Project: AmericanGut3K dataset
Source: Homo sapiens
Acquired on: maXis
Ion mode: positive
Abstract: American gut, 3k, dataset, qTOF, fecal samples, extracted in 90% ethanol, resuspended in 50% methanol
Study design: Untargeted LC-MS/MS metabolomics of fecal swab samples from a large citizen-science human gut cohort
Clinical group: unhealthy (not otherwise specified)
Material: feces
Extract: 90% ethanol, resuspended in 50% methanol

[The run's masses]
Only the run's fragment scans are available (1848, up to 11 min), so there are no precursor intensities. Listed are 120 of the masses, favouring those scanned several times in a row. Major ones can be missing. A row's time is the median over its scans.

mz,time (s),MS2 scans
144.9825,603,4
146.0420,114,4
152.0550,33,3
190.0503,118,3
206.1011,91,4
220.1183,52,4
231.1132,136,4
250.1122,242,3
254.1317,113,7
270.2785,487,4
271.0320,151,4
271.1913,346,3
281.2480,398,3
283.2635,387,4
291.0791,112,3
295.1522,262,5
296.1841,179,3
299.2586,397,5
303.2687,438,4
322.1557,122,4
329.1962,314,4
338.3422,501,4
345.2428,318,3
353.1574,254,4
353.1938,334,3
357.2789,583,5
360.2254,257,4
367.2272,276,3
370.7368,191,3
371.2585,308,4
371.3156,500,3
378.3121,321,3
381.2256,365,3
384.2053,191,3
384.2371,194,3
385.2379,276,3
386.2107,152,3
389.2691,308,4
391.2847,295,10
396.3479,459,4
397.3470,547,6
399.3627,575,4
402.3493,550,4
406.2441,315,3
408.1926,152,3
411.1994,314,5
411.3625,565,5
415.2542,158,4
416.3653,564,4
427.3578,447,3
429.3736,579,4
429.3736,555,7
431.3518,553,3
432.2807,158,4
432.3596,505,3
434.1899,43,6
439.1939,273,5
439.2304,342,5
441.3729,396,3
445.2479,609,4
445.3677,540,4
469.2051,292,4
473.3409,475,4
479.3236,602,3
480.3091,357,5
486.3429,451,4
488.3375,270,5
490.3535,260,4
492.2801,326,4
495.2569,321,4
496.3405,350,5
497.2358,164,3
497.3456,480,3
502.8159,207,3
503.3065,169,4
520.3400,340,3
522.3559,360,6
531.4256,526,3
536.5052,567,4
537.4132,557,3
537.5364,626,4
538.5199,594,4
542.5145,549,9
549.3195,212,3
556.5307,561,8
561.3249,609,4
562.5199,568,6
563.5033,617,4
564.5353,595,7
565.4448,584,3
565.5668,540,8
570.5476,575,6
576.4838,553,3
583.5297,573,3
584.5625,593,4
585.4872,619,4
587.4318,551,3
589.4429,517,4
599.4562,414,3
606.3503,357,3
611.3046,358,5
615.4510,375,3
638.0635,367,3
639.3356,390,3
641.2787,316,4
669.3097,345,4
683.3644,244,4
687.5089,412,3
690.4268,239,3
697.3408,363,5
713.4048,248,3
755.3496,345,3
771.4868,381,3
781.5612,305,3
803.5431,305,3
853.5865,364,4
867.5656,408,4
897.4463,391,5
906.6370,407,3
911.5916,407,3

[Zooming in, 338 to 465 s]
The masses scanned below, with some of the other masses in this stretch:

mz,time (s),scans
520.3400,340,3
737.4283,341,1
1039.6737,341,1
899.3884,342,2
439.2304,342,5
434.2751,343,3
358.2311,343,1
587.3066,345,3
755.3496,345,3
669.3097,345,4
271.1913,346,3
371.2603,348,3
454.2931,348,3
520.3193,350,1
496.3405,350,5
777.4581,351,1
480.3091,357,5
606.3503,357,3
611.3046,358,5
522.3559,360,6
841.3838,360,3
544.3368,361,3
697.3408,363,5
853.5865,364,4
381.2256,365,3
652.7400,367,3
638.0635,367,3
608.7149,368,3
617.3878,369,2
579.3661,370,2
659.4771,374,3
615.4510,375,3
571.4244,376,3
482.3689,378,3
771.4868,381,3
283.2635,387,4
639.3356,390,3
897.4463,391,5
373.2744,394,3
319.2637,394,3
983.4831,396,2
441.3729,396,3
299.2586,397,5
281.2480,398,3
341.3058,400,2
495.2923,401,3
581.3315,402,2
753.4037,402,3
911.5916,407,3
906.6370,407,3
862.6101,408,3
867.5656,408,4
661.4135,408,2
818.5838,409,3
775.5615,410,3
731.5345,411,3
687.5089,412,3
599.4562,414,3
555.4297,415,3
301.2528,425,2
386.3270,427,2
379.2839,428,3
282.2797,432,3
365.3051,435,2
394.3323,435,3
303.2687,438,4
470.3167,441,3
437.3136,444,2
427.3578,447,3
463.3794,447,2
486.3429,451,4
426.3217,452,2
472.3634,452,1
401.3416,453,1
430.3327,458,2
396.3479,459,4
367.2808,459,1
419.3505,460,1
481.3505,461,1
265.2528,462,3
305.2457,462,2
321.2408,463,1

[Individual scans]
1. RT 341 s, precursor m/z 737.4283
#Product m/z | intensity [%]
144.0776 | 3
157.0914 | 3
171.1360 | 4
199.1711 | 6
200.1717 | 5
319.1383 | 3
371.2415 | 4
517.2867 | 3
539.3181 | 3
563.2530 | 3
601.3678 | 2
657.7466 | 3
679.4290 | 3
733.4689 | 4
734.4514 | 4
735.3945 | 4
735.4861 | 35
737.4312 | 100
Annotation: Ion formula probably C34H66NaO15+. This ion alone may not settle the call.

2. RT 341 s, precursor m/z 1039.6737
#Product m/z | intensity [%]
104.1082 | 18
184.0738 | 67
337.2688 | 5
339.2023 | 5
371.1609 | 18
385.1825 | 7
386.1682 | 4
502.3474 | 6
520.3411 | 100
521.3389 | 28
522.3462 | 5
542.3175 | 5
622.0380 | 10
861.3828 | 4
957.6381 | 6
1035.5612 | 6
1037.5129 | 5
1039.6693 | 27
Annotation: Composition C52H101N2O14P2+; not identified further. This ion alone may not settle the call. Much of the strong signal is not assigned to this ion.

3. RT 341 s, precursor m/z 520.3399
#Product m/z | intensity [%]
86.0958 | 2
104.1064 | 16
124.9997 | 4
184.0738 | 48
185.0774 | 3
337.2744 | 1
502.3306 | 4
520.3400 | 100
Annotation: Fragments are those of a lysophosphatidylcholine. Mass fits LPC 18:2, C26H50NO7P, as [M+H]+. Double-bond position and branching are not determined.
Assigned peaks: 86.0958 C5H12N+ | 104.1064 C5H14NO+ | 124.9997 C2H6O4P+ | 184.0738 C5H15NO4P+ | 502.3306 C26H49NO6P+ | 520.3400 C26H51NO7P+ precursor

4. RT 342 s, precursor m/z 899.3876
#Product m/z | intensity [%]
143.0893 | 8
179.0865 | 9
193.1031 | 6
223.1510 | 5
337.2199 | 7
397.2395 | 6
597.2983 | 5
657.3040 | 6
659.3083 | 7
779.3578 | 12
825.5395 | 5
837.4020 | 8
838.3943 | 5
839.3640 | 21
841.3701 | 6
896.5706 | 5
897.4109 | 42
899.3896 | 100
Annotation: Ion formula probably C41H64NaO20+. This scan alone may not settle the call.

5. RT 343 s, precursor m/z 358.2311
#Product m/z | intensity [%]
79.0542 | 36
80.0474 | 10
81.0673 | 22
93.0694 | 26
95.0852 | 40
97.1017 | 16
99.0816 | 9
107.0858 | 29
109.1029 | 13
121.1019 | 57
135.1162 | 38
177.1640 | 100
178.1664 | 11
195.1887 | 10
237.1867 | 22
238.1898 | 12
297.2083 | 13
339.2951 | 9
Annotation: Fragments with one fitting formula: 135.1162 C10H15+, 107.0858 C8H11+, 95.0852 C7H11+, 93.0694 C7H9+, 79.0542 C6H7+.

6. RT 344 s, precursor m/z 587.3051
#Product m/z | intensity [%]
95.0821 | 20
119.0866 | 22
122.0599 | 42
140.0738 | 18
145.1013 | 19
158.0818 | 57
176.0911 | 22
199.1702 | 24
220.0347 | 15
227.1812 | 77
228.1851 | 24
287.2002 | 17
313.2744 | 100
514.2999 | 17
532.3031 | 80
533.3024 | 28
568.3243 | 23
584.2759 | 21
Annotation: Ion formula probably C29H47O12+. This scan alone may not settle the call.

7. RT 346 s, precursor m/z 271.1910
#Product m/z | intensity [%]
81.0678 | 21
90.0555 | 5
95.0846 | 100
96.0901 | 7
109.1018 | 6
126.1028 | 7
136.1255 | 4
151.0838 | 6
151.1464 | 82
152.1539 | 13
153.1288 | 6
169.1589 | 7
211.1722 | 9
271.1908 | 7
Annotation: Composition C15H27O4+; not identified further. This scan alone may not settle the call. Much of the strong signal is not assigned to this ion.

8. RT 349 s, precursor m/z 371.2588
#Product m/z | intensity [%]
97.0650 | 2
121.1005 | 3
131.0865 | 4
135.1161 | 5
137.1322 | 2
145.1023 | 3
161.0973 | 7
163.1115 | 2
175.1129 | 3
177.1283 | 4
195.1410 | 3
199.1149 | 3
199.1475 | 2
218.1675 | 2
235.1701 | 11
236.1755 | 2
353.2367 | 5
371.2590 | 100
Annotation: Composition C24H35O3+; not identified further.

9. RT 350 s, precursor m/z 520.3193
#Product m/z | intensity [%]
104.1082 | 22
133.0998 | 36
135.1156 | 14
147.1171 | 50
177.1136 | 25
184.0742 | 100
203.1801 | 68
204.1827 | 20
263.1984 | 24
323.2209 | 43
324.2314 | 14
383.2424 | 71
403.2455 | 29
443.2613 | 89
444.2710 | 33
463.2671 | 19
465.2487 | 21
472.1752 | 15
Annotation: Fragments with one fitting formula: 147.1171 C11H15+.

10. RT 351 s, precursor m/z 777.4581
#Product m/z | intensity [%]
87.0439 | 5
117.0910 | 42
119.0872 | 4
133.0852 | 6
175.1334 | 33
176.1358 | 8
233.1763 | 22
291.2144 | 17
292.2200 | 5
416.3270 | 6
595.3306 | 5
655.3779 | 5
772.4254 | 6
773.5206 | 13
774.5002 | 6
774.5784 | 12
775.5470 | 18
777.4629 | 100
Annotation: Ion formula probably C37H70NaO15+. This ion alone may not settle the call.

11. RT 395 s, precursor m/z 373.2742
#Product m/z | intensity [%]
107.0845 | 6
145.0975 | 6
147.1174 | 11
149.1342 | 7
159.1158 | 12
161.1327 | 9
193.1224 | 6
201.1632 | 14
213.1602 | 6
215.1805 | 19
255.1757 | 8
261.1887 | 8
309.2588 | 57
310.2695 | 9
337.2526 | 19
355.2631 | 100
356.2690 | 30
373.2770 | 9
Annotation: Composition C24H37O3+; not identified further.
Assigned peaks: 107.0845 C8H11+ | 147.1174 C11H15+ | 159.1158 C12H15+ | 161.1327 C12H17+ | 193.1224 C12H17O2+ | 201.1632 C15H21+ | 337.2526 C24H33O+ | 355.2631 C24H35O2+ | 373.2770 C24H37O3+ precursor

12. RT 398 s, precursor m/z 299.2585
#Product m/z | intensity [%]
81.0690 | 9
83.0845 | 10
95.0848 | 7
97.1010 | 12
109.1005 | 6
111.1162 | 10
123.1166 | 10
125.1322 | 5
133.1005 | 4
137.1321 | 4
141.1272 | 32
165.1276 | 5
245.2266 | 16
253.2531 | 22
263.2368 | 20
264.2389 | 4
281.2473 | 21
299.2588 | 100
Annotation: Composition C18H35O3+; not identified further.
Assigned peaks: 81.0690 C6H9+ | 83.0845 C6H11+ | 95.0848 C7H11+ | 97.1010 C7H13+ | 109.1005 C8H13+ | 111.1162 C8H15+ | 123.1166 C9H15+ | 125.1322 C9H17+ | 133.1005 C10H13+ | 137.1321 C10H17+ | 141.1272 C9H17O+ | 245.2266 C18H29+ | 253.2531 C17H33O+ | 263.2368 C18H31O+ | 281.2473 C18H33O2+ | 299.2588 C18H35O3+ precursor

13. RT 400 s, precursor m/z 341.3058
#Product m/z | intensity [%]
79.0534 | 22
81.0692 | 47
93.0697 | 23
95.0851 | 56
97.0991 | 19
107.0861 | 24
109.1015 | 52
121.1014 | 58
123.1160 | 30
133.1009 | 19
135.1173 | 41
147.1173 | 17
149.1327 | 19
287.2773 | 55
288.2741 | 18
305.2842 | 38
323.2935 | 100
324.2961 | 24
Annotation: C21H41O3+; most likely C21H40O3 as [M+H]+. No structure assigned.
Assigned peaks: 79.0534 C6H7+ | 81.0692 C6H9+ | 93.0697 C7H9+ | 95.0851 C7H11+ | 107.0861 C8H11+ | 109.1015 C8H13+ | 121.1014 C9H13+ | 123.1160 C9H15+ | 133.1009 C10H13+ | 135.1173 C10H15+ | 147.1173 C11H15+ | 149.1327 C11H17+ | 305.2842 C21H37O+ | 323.2935 C21H39O2+
Ranked candidates for C21H40O3 [M+H]+: henicosa-12,15-diene-1,2,4-triol, CCCCCC=CCC=CCCCCCCCC(O)CC(O)CO: 27% | henicosa-12,15-diene-1,2,3-triol, CCCCCC=CCC=CCCCCCCCCC(O)C(O)CO: 5% | other: 68%

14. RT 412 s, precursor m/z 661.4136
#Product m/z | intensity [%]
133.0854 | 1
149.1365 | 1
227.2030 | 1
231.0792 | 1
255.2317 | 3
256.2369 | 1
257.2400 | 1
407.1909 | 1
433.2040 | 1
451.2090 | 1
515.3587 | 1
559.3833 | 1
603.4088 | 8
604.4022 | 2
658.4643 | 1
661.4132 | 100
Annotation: C32H62NaO12+; most likely C32H62O12 as [M+Na]+. No structure assigned.
Assigned peaks: 133.0854 C6H13O3+ | 255.2317 C16H31O2+ | 407.1909 C18H31O10+ | 433.2040 C18H34NaO10+ | 515.3587 C28H51O8+ | 661.4132 C32H62NaO12+ precursor
Ranked candidates for C32H62O12 [M+Na]+: CCCCCCCCCCCCCC(=O)OCCOCCOCCOCCOCCOCCOCCOCCOCC(=O)O (in silico): 23% | other: 77%

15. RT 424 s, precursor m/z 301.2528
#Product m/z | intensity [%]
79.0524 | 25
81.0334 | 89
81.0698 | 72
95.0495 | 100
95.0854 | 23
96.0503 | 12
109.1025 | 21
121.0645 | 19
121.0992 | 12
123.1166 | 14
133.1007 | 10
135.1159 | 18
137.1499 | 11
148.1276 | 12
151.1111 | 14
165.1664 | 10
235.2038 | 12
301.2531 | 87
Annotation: Composition C21H33O+; not identified further.
Assigned peaks: 81.0334 C5H5O+ | 81.0698 C6H9+ | 95.0495 C6H7O+ | 95.0854 C7H11+ | 121.0645 C8H9O+ | 123.1166 C9H15+ | 133.1007 C10H13+ | 135.1159 C10H15+ | 151.1111 C10H15O+ | 301.2531 C21H33O+ precursor
Ranked candidates for C21H32O [M+H]+: Allylestrenol, C=CCC1(O)CCC2C3CCC4=CCCCC4C3CCC21C: 18% | C=C1CC2C3CCC4=CCCCC4C3CCC2(C)C1(O)CC: 8% | CC(C)=CCCC(C)=CCCC(C)=CCCc1ccoc1C: 7% | other: 67%

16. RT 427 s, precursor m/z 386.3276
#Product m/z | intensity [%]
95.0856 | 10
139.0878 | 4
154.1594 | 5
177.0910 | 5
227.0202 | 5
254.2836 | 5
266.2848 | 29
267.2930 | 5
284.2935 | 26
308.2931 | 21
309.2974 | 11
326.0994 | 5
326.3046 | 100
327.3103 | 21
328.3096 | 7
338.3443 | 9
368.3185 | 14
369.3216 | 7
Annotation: Composition C22H44NO4+; not identified further. Likely class: Carboxylic acids and derivatives.
Assigned peaks: 95.0856 C7H11+ | 154.1594 C10H20N+ | 177.0910 C11H13O2+ | 254.2836 C17H36N+ | 266.2848 C18H36N+ | 326.3046 C20H40NO2+

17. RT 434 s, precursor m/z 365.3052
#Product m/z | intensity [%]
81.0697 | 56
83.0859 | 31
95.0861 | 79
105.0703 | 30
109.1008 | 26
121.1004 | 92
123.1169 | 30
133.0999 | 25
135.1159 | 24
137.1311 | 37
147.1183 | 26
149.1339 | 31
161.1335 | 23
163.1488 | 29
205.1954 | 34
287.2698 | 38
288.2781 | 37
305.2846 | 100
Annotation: Composition C23H41O3+; not identified further.
Assigned peaks: 81.0697 C6H9+ | 83.0859 C6H11+ | 95.0861 C7H11+ | 105.0703 C8H9+ | 109.1008 C8H13+ | 121.1004 C9H13+ | 123.1169 C9H15+ | 135.1159 C10H15+ | 163.1488 C12H19+ | 205.1954 C15H25+ | 305.2846 C21H37O+

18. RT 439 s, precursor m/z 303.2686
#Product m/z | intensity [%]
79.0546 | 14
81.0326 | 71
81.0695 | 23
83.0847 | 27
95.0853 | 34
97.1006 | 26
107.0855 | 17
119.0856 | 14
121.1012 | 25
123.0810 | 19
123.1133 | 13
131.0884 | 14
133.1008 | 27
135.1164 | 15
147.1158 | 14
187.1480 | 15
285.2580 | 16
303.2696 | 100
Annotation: Composition C21H35O+; not identified further.
Assigned peaks: 79.0546 C6H7+ | 81.0326 C5H5O+ | 81.0695 C6H9+ | 83.0847 C6H11+ | 95.0853 C7H11+ | 97.1006 C7H13+ | 107.0855 C8H11+ | 119.0856 C9H11+ | 121.1012 C9H13+ | 123.0810 C8H11O+ | 133.1008 C10H13+ | 135.1164 C10H15+ | 147.1158 C11H15+ | 187.1480 C14H19+ | 285.2580 C21H33+ | 303.2696 C21H35O+ precursor
Ranked candidates for C21H34O [M+H]+: 2-[(8Z,11Z)-heptadeca-8,11-dienyl]furan, CCCCCC=CCC=CCCCCCCCc1ccco1: 11% | other: 89%

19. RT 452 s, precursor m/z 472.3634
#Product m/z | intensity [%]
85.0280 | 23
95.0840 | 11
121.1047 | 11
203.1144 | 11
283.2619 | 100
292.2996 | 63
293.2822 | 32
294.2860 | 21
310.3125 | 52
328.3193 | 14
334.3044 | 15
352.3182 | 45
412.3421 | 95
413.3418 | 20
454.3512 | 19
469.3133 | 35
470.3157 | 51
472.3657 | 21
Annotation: Ion formula probably C26H50NO6+.

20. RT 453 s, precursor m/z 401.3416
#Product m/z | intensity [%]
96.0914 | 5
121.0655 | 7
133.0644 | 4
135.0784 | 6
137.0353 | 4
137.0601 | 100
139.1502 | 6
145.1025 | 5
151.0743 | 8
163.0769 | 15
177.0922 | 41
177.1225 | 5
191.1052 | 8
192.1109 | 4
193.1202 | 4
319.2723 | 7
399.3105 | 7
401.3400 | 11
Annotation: Composition C27H45O2+; not identified further. This scan alone may not settle the call.
Assigned peaks: 121.0655 C8H9O+ | 133.0644 C9H9O+ | 137.0601 C8H9O2+ | 151.0743 C9H11O2+ | 401.3400 C27H45O2+ precursor
Ranked candidates for C27H44O2 [M+H]+: 2,8-dimethyl-2-(4,8,12-trimethyltridecyl)chromen-6-ol, Cc1cc(O)cc2c1OC(C)(CCCC(C)CCCC(C)CCCC(C)C)C=C2: 16% | CC(=CCCC(C)CCCC1(C)CCc2cc(O)cc(C)c2O1)CCCC(C)C: 9% | CC(=CCCC1(C)CCc2cc(O)cc(C)c2O1)CCCC(C)CCCC(C)C: 6% | CC(C)=CCCC(C)CCCC(C)CCCC1(C)CCc2cc(O)cc(C)c2O1: 4% | other: 65%

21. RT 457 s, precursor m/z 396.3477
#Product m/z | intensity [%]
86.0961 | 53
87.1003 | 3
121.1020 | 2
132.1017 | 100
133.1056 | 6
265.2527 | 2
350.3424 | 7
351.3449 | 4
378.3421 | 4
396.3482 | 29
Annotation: C24H45NO3, seen as [M+H]+: FA 18:1 amide of leucine.
Assigned peaks: 86.0961 C5H12N+ | 121.1020 C9H13+ | 132.1017 C6H14NO2+ | 265.2527 C18H33O+ | 350.3424 C23H44NO+ | 396.3482 C24H46NO3+ precursor

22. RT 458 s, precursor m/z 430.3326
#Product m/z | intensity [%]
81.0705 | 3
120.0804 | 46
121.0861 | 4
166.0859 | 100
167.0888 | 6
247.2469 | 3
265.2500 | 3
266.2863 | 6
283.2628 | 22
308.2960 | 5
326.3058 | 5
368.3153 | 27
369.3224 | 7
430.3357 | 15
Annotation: A weak lead: FA 18:1 amide of phenylalanine, C27H43NO3, [M+H]+.
Assigned peaks: 120.0804 C8H10N+ | 166.0859 C9H12NO2+ | 283.2628 C18H35O2+ | 326.3058 C20H40NO2+ | 430.3357 C27H44NO3+ precursor

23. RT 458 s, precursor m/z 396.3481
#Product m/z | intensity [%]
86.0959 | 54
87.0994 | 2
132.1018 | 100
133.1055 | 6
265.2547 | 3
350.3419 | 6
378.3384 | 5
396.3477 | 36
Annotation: [M+H]+ of FA 18:1 amide of leucine, C24H45NO3; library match, given at the level the spectrum supports. The chain is known only by its carbons and double bonds.
Assigned peaks: 86.0959 C5H12N+ | 132.1018 C6H14NO2+ | 350.3419 C23H44NO+ | 396.3477 C24H46NO3+ precursor

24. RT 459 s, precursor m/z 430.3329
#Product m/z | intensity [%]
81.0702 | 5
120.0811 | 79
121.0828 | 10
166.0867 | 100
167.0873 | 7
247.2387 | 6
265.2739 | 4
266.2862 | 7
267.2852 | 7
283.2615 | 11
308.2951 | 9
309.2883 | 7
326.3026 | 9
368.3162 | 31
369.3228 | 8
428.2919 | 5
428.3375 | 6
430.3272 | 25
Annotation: Composition C27H44NO3+; not identified further.
Assigned peaks: 81.0702 C6H9+ | 120.0811 C8H10N+ | 166.0867 C9H12NO2+ | 308.2951 C20H38NO+ | 430.3272 C27H44NO3+ precursor

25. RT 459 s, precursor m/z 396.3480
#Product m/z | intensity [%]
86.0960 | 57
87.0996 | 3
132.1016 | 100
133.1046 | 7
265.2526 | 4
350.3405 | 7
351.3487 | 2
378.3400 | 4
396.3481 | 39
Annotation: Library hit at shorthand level: FA 18:1 amide of leucine | C24H45NO3 | [M+H]+. Double-bond position and branching are not determined.
Assigned peaks: 86.0960 C5H12N+ | 132.1016 C6H14NO2+ | 265.2526 C18H33O+ | 350.3405 C23H44NO+ | 396.3481 C24H46NO3+ precursor

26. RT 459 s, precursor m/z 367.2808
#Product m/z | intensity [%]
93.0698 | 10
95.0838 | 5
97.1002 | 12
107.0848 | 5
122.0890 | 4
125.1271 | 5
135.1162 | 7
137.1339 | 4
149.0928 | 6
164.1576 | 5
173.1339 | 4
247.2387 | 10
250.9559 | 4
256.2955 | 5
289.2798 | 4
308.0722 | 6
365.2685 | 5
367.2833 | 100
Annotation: Ion formula probably C20H40NaO4+. This scan alone may not settle the call.

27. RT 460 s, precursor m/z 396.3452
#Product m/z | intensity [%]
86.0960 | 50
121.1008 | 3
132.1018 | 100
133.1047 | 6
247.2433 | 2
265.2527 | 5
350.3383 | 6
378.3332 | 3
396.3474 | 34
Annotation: C24H46NO3+; most likely C24H45NO3 as [M+H]+. No structure assigned.
Assigned peaks: 86.0960 C5H12N+ | 132.1018 C6H14NO2+ | 265.2527 C18H33O+ | 396.3474 C24H46NO3+ precursor

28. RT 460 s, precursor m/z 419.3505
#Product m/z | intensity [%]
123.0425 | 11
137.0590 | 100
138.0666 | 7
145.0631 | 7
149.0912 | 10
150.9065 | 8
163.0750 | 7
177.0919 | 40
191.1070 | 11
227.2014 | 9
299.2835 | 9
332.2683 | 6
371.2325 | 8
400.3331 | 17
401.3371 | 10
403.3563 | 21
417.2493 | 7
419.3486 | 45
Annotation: C27H47O3+; most likely C27H46O3 as [M+H]+. No structure assigned. This scan alone may not settle the call.
Assigned peaks: 137.0590 C8H9O2+ | 163.0750 C10H11O2+ | 177.0919 C11H13O2+ | 191.1070 C12H15O2+ | 400.3331 C27H44O2+• | 419.3486 C27H47O3+ precursor
Ranked candidates for C27H46O3 [M+H]+: Cc1cc(O)cc2c1OC(C)(CCCC(C)CCCC(C)CCCC(C)CO)CC2: 14% | other: 86%

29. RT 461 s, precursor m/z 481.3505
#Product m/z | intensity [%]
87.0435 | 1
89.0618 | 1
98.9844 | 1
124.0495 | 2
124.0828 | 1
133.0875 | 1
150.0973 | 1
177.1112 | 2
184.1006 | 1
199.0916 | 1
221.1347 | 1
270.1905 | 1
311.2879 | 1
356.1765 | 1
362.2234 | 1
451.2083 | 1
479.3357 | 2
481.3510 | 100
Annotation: Composition C26H50NaO6+; not identified further. This ion alone may not settle the call.

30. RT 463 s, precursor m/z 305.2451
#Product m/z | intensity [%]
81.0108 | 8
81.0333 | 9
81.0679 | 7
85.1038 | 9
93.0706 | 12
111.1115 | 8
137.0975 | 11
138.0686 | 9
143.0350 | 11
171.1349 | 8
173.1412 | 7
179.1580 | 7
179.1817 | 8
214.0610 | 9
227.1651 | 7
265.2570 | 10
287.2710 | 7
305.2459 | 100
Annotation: Composition C18H34NaO2+; not identified further. This ion alone may not settle the call.

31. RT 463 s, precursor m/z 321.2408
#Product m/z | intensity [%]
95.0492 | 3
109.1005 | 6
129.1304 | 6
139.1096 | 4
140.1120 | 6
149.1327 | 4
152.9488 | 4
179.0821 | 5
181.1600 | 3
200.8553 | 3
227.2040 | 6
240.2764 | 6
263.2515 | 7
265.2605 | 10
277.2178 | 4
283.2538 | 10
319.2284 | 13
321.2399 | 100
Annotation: Ion formula probably C18H34NaO3+. This ion alone may not settle the call.

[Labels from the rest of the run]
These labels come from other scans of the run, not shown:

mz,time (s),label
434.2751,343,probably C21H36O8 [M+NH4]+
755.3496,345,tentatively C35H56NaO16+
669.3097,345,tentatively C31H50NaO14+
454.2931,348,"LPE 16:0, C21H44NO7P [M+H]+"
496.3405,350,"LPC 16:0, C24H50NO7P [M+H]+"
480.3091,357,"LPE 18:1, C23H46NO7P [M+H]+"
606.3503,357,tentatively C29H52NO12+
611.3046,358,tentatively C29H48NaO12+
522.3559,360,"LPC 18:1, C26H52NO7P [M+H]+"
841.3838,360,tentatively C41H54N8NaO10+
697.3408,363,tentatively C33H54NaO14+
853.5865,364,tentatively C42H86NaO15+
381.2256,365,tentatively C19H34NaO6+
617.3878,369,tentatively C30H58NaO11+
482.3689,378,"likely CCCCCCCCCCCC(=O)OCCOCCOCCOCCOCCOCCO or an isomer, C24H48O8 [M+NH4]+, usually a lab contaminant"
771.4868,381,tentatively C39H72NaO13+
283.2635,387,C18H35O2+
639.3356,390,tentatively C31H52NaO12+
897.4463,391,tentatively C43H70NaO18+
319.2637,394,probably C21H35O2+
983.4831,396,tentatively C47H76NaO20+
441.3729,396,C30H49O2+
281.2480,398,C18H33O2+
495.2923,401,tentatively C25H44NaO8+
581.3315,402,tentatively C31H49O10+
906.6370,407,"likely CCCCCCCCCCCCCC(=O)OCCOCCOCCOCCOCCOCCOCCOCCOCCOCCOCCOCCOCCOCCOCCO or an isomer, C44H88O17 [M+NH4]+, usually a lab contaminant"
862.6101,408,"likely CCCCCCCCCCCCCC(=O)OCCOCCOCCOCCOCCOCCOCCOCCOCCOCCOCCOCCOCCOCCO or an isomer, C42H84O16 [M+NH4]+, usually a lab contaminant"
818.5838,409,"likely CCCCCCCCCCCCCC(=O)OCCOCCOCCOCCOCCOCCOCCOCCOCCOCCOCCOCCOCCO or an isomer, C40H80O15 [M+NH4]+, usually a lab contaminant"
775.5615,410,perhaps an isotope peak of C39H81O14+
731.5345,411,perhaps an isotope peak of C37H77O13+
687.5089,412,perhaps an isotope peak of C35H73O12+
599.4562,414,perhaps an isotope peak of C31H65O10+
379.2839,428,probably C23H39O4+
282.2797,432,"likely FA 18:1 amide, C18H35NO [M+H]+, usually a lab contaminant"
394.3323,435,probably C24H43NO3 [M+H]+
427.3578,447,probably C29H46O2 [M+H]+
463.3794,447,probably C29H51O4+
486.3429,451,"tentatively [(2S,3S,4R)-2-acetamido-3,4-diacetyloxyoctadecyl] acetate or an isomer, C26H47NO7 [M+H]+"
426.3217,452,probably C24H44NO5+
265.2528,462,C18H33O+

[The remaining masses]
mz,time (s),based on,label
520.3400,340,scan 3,"LPC 18:2, C26H50NO7P [M+H]+"
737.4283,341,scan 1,tentatively C34H66NaO15+
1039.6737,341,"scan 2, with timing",probably [2M+H]+ of the molecule that gives 520.3400 (LPC 18:2)
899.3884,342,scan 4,tentatively C41H64NaO20+
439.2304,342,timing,probably [M+Na]+ of the molecule that gives 434.2751 (C21H36O8)
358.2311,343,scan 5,unassigned
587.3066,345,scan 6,tentatively C29H47O12+
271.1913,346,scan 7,probably C15H27O4+ (the spectrum may be mixed)
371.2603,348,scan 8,probably C24H35O3+
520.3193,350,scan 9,unassigned
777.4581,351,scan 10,tentatively C37H70NaO15+
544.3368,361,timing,probably [M+Na]+ of the molecule that gives 522.3559 (LPC 18:1)
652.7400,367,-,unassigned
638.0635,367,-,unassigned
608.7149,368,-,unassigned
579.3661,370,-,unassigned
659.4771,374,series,"probably a PEG-type polymer or detergent, one of a series with steps of C2H4O"
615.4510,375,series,"probably a PEG-type polymer or detergent, one of a series with steps of C2H4O"
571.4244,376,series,"probably a PEG-type polymer or detergent, one of a series with steps of C2H4O"
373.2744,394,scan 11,C24H37O3+
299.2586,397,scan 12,C18H35O3+
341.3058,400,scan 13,probably C21H40O3 [M+H]+
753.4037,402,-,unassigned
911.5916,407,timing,"probably [M+Na]+ of the molecule that gives 906.6370 (C44H88O17), usually a lab contaminant"
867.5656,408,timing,"probably [M+Na]+ of the molecule that gives 862.6101 (C42H84O16), usually a lab contaminant"
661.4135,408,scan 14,probably C32H62O12 [M+Na]+
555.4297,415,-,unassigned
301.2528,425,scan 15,C21H33O+
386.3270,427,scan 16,C22H44NO4+
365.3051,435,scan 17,C23H41O3+
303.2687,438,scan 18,C21H35O+
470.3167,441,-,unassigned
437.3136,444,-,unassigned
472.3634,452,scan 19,tentatively C26H50NO6+
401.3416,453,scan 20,probably C27H45O2+
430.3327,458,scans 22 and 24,"tentatively FA 18:1 amide of phenylalanine, C27H43NO3 [M+H]+"
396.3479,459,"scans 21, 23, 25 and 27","putatively FA 18:1 amide of leucine, C24H45NO3 [M+H]+"
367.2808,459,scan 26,tentatively C20H40NaO4+
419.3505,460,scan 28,probably C27H46O3 [M+H]+
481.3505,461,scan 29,probably C26H50NaO6+
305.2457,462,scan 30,probably C18H34NaO2+
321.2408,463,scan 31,tentatively C18H34NaO3+

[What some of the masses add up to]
- At 340 s, 2 masses probably come from one molecule, LPC 18:2 (C26H50NO7P): 520.3400 [M+H]+ and 1039.6737 [2M+H]+.
- At 343 s, 2 masses probably come from one molecule, C21H36O8: 434.2751 [M+NH4]+ and 439.2304 [M+Na]+.
- At 360 s, 2 masses probably come from one molecule, LPC 18:1 (C26H52NO7P): 522.3559 [M+H]+ and 544.3368 [M+Na]+.
- At 407 s, 2 masses probably come from one molecule, likely CCCCCCCCCCCCCC(=O)OCCOCCOCCOCCOCCOCCOCCOCCOCCOCCOCCOCCOCCOCCOCCO or an isomer (C44H88O17), usually a lab contaminant: 906.6370 [M+NH4]+ and 911.5916 [M+Na]+.
- At 408 s, 2 masses probably come from one molecule, likely CCCCCCCCCCCCCC(=O)OCCOCCOCCOCCOCCOCCOCCOCCOCCOCCOCCOCCOCCOCCO or an isomer (C42H84O16), usually a lab contaminant: 862.6101 [M+NH4]+ and 867.5656 [M+Na]+.